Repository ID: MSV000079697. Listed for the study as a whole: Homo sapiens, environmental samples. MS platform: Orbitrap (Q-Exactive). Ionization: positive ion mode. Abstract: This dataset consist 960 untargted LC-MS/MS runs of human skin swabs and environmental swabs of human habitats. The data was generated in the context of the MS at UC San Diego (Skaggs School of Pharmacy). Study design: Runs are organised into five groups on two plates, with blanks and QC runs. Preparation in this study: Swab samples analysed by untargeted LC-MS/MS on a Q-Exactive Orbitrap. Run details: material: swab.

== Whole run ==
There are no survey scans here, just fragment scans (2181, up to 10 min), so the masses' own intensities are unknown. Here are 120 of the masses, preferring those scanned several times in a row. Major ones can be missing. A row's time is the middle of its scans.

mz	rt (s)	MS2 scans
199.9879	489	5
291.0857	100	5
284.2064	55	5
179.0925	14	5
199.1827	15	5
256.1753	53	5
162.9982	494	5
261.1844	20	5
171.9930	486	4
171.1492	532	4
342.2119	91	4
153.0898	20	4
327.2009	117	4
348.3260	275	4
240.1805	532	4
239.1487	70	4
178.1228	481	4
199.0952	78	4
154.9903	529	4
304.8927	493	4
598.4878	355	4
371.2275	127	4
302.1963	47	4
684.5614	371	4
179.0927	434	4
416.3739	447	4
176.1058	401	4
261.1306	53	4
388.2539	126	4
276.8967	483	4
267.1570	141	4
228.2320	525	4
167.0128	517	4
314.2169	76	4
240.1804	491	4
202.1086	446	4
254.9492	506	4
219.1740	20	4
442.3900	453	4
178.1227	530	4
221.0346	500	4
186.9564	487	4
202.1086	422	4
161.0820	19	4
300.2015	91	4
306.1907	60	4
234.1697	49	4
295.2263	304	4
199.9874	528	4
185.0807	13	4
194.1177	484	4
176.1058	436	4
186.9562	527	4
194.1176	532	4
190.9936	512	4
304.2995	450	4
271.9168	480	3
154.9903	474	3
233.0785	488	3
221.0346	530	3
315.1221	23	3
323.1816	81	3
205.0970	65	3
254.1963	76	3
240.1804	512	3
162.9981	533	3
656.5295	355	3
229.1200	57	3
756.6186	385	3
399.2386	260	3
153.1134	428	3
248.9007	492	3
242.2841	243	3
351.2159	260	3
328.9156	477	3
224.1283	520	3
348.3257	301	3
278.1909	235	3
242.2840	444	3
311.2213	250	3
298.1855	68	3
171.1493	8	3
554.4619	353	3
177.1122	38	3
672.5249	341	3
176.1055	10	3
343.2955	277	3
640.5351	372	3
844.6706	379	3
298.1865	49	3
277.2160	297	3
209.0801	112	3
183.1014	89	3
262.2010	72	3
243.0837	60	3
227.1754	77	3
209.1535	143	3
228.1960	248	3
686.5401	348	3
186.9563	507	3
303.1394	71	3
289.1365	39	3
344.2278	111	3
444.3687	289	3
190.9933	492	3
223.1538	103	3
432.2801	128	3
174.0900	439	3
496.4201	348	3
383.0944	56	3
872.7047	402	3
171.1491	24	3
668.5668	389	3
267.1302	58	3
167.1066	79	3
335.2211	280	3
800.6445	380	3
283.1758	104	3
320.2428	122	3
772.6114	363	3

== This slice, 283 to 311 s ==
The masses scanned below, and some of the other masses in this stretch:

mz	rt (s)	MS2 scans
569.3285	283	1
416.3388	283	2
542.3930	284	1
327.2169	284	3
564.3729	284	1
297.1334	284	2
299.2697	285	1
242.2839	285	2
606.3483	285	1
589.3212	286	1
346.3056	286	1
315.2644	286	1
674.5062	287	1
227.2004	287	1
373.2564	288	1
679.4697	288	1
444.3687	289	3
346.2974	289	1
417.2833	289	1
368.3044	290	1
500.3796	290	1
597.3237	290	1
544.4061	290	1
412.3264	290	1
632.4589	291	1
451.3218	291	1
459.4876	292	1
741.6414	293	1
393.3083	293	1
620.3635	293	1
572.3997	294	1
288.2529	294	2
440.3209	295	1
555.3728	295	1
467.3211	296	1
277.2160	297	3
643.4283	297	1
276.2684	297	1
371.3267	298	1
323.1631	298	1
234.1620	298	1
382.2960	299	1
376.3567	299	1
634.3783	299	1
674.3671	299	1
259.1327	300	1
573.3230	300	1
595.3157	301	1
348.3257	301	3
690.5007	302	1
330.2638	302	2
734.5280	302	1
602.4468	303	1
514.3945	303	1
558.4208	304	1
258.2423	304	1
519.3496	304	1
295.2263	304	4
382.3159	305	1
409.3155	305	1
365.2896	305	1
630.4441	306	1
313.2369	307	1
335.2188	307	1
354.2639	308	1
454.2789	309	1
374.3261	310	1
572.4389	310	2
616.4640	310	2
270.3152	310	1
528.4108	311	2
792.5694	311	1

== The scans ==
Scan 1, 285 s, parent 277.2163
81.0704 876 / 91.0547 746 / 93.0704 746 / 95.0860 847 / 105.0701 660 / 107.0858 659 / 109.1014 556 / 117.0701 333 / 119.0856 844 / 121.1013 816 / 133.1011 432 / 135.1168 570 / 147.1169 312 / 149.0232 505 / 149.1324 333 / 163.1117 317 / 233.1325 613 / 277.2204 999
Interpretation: Fragment formulas: 121.1013 C9H13+, 119.0856 C9H11+, 95.0860 C7H11+, 81.0704 C6H9+. Tentative: FA 18:4 (C18H28O2, [M+H]+). Class: fatty acid.

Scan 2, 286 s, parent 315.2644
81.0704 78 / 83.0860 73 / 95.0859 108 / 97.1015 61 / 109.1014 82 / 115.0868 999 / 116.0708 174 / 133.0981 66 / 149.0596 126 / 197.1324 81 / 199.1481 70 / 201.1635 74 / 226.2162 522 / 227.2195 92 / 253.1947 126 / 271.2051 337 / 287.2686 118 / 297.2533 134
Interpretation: Assigned ions: 226.2162 C14H28NO+, 116.0708 C5H10NO2+, 115.0868 C5H11N2O+. C17H35N2O3+; most likely C17H34N2O3 as [M+H]+. No structure assigned. (p = 0.93)

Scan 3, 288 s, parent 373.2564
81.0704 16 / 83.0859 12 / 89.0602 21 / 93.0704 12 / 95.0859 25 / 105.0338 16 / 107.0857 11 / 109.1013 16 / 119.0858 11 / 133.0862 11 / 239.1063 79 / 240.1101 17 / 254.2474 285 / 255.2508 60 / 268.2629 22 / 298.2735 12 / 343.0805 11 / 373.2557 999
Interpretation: Small ions: 109.1013 C8H13+, 95.0859 C7H11+, 89.0602 C4H9O2+, 81.0704 C6H9+.

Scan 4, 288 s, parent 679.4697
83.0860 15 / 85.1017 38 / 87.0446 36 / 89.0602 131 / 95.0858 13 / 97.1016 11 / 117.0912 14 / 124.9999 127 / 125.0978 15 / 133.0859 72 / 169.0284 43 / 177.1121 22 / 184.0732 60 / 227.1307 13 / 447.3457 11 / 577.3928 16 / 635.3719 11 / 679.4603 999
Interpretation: Small ions: 117.0912 C6H13O2+, 89.0602 C4H9O2+, 87.0446 C4H7O2+, 85.1017 C6H13+, 83.0860 C6H11+. Possible markers: 89.0602 (polyethylene glycol unit).

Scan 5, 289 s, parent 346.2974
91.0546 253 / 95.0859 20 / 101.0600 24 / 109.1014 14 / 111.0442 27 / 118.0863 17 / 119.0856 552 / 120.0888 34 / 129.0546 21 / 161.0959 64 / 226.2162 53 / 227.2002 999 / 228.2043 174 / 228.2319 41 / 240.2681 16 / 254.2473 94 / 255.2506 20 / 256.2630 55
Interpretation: Small ions: 119.0856 C9H11+, 91.0546 C7H7+. Possible markers: 91.0546 (benzyl or tropylium).

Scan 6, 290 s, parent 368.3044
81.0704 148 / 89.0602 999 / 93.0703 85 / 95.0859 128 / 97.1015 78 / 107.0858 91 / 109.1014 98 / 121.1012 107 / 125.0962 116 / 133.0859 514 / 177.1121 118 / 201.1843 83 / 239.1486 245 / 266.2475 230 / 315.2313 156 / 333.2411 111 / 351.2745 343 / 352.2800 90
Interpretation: Small ions: 121.1012 C9H13+, 109.1014 C8H13+, 95.0859 C7H11+, 89.0602 C4H9O2+, 81.0704 C6H9+. Possible markers: 89.0602 (polyethylene glycol unit).

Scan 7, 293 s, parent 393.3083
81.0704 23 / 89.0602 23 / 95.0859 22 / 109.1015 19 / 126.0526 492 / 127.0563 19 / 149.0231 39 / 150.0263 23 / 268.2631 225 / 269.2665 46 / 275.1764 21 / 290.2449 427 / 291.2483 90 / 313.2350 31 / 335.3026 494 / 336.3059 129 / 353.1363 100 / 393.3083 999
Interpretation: Fragment formulas: 335.3026 C19H40N2NaO+, 126.0526 C4H9NNaO2+. [M+Na]+ of C21H42N2O3; probably Myristamidopropyl betaine, CCCCCCCCCCCCCC(=O)NCCC[N+](C)(C)CC(=O)[O-] or a near isomer. (p = 0.71) Likely class: Carboxylic acids and derivatives.

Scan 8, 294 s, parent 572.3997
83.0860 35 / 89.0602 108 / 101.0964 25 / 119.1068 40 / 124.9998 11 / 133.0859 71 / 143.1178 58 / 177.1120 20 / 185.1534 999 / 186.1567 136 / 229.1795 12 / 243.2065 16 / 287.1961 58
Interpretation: Assigned product ions: 185.1534 C11H21O2+, 119.1068 C6H15O2+, 89.0602 C4H9O2+. Tentatively CCCCCCCCC(=O)OCCOCCOCCOCCOCCOCCOCCOCCOCCO (C27H54O11, [M+NH4]+). (p = 0.60). Likely class: Fatty Acyls.
Chance of each structure for C27H54O11 [M+NH4]+:
- CCCCCCCCC(=O)OCCOCCOCCOCCOCCOCCOCCOCCOCCO (60%)
- something else (40%)

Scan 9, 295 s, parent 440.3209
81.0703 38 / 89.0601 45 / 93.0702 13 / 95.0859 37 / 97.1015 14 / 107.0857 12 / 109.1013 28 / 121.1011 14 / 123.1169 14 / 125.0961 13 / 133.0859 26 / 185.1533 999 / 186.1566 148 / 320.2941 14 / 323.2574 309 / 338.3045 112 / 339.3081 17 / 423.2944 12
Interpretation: Assigned product ions: 323.2574 C20H35O3+, 185.1533 C11H21O2+, 89.0601 C4H9O2+. Tentatively CCCCCCCCC(=O)OCCOCCOCCOCCOCCOCCO (C21H42O8, [M+NH4]+). (p = 0.51). Likely class: Fatty Acyls.
Chance of each structure for C21H42O8 [M+NH4]+:
- CCCCCCCCC(=O)OCCOCCOCCOCCOCCOCCO (51%)
- something else (49%)

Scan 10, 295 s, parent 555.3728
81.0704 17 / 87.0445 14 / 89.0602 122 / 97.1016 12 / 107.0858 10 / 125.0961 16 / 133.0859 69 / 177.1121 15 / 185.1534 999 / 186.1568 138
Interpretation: Comes out with scan 8, and the two masses fit one molecule, C27H54O11, as [M+NH4]+ there and [M+H]+ here. So this ion is probably C27H55O11+.

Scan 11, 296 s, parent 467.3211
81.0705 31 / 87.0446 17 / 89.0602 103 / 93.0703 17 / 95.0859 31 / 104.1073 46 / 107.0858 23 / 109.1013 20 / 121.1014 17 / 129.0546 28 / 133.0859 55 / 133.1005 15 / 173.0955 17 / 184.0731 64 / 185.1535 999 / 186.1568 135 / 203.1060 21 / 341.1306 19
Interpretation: Candidate ion formulas, none certain: C23H47O9+ 0.51. Top candidate: [M+H]+ of C23H46O9. Assuming C23H47O9+: peaks explained: 185.1535 C11H21O2+, 89.0602 C4H9O2+.

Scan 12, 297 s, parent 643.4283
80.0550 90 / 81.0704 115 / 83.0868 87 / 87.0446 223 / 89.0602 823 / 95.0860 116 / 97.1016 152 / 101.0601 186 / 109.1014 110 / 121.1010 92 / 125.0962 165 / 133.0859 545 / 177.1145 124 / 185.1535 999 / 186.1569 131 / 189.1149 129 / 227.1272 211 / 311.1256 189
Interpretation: Small ions: 101.0601 C5H9O2+, 97.1016 C7H13+, 95.0860 C7H11+, 89.0602 C4H9O2+, 87.0446 C4H7O2+. Possible markers: 89.0602 (polyethylene glycol unit).

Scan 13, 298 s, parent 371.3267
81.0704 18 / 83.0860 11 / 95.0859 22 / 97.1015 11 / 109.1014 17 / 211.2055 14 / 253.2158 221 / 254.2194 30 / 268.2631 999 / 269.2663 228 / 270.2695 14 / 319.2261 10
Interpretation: Comes out with scan 7, and together they fit one molecule, C21H42N2O3, as [M+Na]+ there and [M+H]+ here. That would make the ion C21H43N2O3+.

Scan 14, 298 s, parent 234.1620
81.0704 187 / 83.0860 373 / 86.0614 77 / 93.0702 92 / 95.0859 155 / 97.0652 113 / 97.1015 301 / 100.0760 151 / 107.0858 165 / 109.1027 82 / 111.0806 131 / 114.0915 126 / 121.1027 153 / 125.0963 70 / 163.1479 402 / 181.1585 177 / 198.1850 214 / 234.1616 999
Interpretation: Fragment formulas: 198.1850 C12H24NO+, 97.1015 C7H13+, 83.0860 C6H11+, 81.0704 C6H9+. Tentative composition C12H25ClNO+. (p = 0.79)

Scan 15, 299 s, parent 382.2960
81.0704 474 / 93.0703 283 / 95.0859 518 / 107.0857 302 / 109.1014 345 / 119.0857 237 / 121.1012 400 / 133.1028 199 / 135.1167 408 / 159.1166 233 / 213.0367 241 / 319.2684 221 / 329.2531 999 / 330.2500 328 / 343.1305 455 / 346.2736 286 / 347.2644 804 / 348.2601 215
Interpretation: Assigned product ions: 135.1167 C10H15+, 95.0859 C7H11+, 81.0704 C6H9+. Ion formula C22H40NO4+; adduct and structure open. (p = 0.96)

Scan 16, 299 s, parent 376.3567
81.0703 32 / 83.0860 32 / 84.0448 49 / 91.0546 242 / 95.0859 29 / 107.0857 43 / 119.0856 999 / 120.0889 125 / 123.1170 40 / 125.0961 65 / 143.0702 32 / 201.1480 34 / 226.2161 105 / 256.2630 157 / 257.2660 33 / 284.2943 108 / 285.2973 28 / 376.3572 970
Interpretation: Fragment formulas: 284.2943 C18H38NO+, 256.2630 C16H34NO+, 226.2161 C14H28NO+, 125.0961 C8H13O+, 119.0856 C9H11+, 91.0546 C7H7+. Ion formula C25H46NO+; adduct and structure open. (p = 0.98)

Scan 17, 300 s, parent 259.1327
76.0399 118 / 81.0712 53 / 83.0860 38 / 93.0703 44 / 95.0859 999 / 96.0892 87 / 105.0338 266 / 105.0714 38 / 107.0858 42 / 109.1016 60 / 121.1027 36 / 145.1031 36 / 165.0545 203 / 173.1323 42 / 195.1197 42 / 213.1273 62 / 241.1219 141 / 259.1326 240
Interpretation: Fragment formulas: 241.1219 C16H17O2+, 213.1273 C15H17O+, 165.0545 C9H9O3+, 109.1016 C8H13+, 105.0338 C7H5O+, 95.0859 C7H11+. Ion formula C16H19O3+; adduct and structure open. (p = 0.99)

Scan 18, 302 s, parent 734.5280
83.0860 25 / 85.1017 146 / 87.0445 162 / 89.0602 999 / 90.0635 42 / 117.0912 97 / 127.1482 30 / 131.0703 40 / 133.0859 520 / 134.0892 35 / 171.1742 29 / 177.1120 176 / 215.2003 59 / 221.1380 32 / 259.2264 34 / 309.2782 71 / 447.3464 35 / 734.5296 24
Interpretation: Assigned product ions: 177.1120 C8H17O4+, 89.0602 C4H9O2+, 87.0445 C4H7O2+. C35H76NO14+; most likely C35H72O14 as [M+NH4]+. No structure assigned. (p = 0.92). Likely class: Organooxygen compounds.
Chance of each structure for C35H72O14 [M+NH4]+:
- CCCCCCCCCOCCOCCOCCOCCOCCOCCOCCOCCOCCOCCOCCOCCOCCO (48%)
- something else (52%)

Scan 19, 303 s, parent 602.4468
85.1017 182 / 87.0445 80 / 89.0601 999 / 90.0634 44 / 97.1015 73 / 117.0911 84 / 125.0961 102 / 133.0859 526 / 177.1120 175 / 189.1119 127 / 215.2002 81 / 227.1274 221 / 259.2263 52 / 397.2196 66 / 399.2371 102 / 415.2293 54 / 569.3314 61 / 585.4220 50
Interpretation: Fragments: 227.1274 C12H19O4+, 89.0601 C4H9O2+. C29H64NO11+; most likely C29H60O11 as [M+NH4]+. No structure assigned. (p = 0.99). Likely class: Organooxygen compounds.
Chance of each structure for C29H60O11 [M+NH4]+:
- CCCCCCCCCOCCOCCOCCOCCOCCOCCOCCOCCOCCOCCO (49%)
- something else (51%)

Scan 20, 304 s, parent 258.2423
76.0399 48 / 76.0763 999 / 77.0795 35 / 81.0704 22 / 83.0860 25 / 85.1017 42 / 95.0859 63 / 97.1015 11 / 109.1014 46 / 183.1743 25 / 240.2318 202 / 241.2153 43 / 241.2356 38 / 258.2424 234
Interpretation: The precursor loses H2O (water) to 240.2318. [M+H]+, C15H31NO2, CCCCCCCCCCCC(=O)NCC(C)O, Lauric isopropanolamide [level 2] Branching and double-bond position are not determined by this spectrum. Class: Lipids and lipid-like molecules / Fatty Acyls.

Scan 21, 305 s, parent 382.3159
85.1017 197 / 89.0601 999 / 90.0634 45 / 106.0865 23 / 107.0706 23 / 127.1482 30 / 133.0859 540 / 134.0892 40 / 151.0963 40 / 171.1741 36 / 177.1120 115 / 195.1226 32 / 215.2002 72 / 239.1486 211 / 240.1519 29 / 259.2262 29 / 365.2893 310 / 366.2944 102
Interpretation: Fragment formulas: 365.2893 C19H41O6+, 239.1486 C10H23O6+, 177.1120 C8H17O4+, 151.0963 C6H15O4+, 89.0601 C4H9O2+, 85.1017 C6H13+. C19H44NO6+; most likely C19H40O6 as [M+NH4]+. No structure assigned. (p = 0.99) Likely class: Organooxygen compounds.

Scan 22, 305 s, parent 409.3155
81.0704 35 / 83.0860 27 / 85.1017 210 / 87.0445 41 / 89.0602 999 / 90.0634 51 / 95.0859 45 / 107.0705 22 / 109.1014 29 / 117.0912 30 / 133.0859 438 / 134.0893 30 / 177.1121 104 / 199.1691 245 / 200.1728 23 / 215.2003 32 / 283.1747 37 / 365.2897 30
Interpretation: C21H45O7+; most likely C21H44O7 as [M+H]+. No structure assigned. (p = 0.97). Likely class: Organooxygen compounds.
Chance of each structure for C21H44O7 [M+H]+:
- CCCCCCCCCOCCOCCOCCOCCOCCOCCO (49%)
- something else (51%)

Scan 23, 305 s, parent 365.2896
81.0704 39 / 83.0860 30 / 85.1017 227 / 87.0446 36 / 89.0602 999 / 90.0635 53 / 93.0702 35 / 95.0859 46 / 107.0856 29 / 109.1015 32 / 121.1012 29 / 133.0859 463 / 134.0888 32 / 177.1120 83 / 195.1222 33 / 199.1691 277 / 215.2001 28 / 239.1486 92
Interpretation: Elutes with scan 21, and together they fit one molecule, C19H40O6, as [M+NH4]+ there and [M+H]+ here. So this ion is probably C19H41O6+.
Chance of each structure for C19H40O6 [M+H]+:
- 3,6,9,12,15-Pentaoxatetracosan-1-ol, CCCCCCCCCOCCOCCOCCOCCOCCO (44%)
- CCCCCC(C)CCOCCOCCOCCOCCOCCO (6%)
- CCCCCCC(C)COCCOCCOCCOCCOCCO (4%)
- CC(C)CCCCCCOCCOCCOCCOCCOCCO (4%)
- CCC(C)CCCCCOCCOCCOCCOCCOCCO (3%)
- something else (39%)

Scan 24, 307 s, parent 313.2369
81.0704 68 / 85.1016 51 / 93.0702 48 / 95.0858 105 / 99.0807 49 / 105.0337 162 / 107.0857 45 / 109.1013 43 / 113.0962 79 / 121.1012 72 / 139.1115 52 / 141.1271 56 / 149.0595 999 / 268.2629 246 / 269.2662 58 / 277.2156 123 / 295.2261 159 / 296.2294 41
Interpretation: Assigned product ions: 149.0595 C9H9O2+, 105.0337 C7H5O+. Ion formula C18H33O4+; adduct and structure open. (p = 1.00)

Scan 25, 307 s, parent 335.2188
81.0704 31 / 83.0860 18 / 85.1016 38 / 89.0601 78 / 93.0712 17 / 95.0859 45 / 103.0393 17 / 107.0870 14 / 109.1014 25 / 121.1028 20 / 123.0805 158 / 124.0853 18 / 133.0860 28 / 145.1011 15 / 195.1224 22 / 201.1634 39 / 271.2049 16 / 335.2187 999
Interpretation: Ion formula C18H32NaO4+; adduct and structure open. This ion alone may not settle the call. (p = 0.96)

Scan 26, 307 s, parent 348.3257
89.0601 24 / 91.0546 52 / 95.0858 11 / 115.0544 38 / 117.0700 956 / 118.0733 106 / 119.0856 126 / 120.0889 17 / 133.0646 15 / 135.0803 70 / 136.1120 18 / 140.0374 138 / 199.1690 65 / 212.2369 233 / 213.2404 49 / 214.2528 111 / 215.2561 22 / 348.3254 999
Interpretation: Peaks explained: 212.2369 C14H30N+, 119.0856 C9H11+, 117.0700 C9H9+. Ion formula C23H42NO+; adduct and structure open. (p = 1.00). Likely class: Benzene and substituted derivatives.
Chance of each structure for C23H42NO [M]+:
- CCCCCCCCCCCC[N+](C)(C)C(C)C(O)c1ccccc1 (23%)
- something else (77%)

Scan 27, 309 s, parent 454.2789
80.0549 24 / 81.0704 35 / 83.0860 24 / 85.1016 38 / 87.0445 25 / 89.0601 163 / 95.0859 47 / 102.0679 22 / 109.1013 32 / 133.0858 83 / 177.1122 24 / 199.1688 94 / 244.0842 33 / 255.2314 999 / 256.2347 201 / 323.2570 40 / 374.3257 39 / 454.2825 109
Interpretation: Candidate ion formulas, none certain: C24H40NO7+ 0.55. Assuming C24H40NO7+: assigned ions: 323.2570 C20H35O3+, 255.2314 C16H31O2+, 199.1688 C12H23O2+, 95.0859 C7H11+.

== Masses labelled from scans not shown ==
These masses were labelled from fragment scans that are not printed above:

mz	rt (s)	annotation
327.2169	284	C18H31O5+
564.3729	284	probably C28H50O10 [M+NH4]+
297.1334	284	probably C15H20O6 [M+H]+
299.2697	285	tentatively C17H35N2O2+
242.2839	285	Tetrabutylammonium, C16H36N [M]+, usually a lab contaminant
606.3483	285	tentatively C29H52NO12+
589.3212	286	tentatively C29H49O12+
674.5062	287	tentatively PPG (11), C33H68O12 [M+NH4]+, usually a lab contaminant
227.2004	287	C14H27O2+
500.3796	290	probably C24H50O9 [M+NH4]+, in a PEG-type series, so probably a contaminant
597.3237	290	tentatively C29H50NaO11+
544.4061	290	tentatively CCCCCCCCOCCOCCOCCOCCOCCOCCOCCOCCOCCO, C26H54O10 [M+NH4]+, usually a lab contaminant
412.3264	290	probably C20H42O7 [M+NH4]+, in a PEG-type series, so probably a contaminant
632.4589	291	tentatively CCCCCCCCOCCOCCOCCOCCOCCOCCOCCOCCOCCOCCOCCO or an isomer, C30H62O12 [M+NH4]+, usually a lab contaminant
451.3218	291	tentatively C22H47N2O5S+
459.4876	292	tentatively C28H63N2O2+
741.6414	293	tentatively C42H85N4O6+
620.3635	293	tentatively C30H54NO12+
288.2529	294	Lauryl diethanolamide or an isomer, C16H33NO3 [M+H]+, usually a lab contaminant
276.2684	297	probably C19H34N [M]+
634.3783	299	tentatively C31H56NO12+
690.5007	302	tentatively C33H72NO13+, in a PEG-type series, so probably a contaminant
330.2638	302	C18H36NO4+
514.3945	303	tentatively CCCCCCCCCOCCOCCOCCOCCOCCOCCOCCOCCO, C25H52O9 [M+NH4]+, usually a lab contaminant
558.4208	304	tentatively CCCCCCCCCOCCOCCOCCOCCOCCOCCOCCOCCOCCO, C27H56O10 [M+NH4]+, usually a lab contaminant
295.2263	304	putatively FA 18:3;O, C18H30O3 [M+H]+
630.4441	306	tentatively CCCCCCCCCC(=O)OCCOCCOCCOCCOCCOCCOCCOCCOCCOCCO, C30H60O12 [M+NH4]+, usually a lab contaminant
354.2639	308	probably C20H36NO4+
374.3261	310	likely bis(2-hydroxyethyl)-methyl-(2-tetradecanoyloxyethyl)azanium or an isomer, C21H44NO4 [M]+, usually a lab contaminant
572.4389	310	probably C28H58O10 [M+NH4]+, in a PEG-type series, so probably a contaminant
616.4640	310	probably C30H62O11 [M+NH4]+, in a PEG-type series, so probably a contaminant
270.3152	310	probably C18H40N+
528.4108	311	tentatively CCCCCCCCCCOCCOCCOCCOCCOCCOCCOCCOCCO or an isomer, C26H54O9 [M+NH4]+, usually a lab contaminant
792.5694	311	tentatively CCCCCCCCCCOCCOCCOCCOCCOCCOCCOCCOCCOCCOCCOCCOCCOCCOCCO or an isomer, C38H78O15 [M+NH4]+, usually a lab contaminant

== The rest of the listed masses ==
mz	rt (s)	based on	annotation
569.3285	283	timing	probably [M+Na]+ of the molecule that gives 564.3729 (C28H50O10)
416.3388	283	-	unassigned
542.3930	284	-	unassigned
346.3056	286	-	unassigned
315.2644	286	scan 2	probably C17H34N2O3 [M+H]+
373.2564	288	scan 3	unassigned
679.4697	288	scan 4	unassigned
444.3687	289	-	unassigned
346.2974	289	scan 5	unassigned
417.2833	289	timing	probably [M+Na]+ of the molecule that gives 412.3264 (C20H42O7), in a PEG-type series, so probably a contaminant
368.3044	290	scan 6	unassigned
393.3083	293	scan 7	likely Myristamidopropyl betaine or an isomer, C21H42N2O3 [M+Na]+, usually a lab contaminant
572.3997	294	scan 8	tentatively CCCCCCCCC(=O)OCCOCCOCCOCCOCCOCCOCCOCCOCCO, C27H54O11 [M+NH4]+, usually a lab contaminant
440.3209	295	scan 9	tentatively CCCCCCCCC(=O)OCCOCCOCCOCCOCCOCCO, C21H42O8 [M+NH4]+, usually a lab contaminant
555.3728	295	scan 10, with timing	probably [M+H]+ of the molecule that gives 572.3997 (tentatively CCCCCCCCC(=O)OCCOCCOCCOCCOCCOCCOCCOCCOCCO), usually a lab contaminant
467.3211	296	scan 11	unassigned
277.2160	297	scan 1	tentatively FA 18:4 or an isomer, C18H28O2 [M+H]+
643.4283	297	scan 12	unassigned
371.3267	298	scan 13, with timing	probably [M+H]+ of the molecule that gives 393.3083 (likely Myristamidopropyl betaine or an isomer), usually a lab contaminant
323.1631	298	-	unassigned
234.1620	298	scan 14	tentatively C12H25ClNO+
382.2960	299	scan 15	C22H40NO4+
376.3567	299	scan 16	C25H46NO+
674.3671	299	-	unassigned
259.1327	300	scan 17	C16H19O3+
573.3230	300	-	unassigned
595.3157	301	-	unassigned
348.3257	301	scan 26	C23H42NO+
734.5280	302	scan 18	probably C35H72O14 [M+NH4]+, in a PEG-type series, so probably a contaminant
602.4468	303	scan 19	probably C29H60O11 [M+NH4]+, in a PEG-type series, so probably a contaminant
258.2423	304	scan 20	putatively Lauric isopropanolamide or an isomer, C15H31NO2 [M+H]+
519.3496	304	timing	probably [M+Na]+ of the molecule that gives 514.3945 (tentatively CCCCCCCCCOCCOCCOCCOCCOCCOCCOCCOCCO), usually a lab contaminant
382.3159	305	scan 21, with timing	probably [M+NH4]+ of the molecule that gives 365.2896 (C19H40O6)
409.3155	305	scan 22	probably C21H44O7 [M+H]+
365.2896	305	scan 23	probably C19H40O6 [M+H]+
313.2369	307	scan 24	C18H33O4+
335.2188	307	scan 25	probably C18H32NaO4+
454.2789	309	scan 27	unassigned

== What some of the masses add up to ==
- At 284 s, 2 masses probably come from one molecule, C28H50O10: 564.3729 [M+NH4]+ and 569.3285 [M+Na]+.
- At 290 s, 2 masses probably come from one molecule, C20H42O7, in a PEG-type series, so probably a contaminant: 412.3264 [M+NH4]+ and 417.2833 [M+Na]+.
- At 293 s, 2 masses probably come from one molecule, likely Myristamidopropyl betaine or an isomer (C21H42N2O3), usually a lab contaminant: 393.3083 [M+Na]+ and 371.3267 [M+H]+.
- At 294 s, 2 masses probably come from one molecule, tentatively CCCCCCCCC(=O)OCCOCCOCCOCCOCCOCCOCCOCCOCCO (C27H54O11), usually a lab contaminant: 572.3997 [M+NH4]+ and 555.3728 [M+H]+.
- At 303 s, 2 masses probably come from one molecule, tentatively CCCCCCCCCOCCOCCOCCOCCOCCOCCOCCOCCO (C25H52O9), usually a lab contaminant: 514.3945 [M+NH4]+ and 519.3496 [M+Na]+.
- At 305 s, 2 masses probably come from one molecule, C19H40O6: 365.2896 [M+H]+ and 382.3159 [M+NH4]+.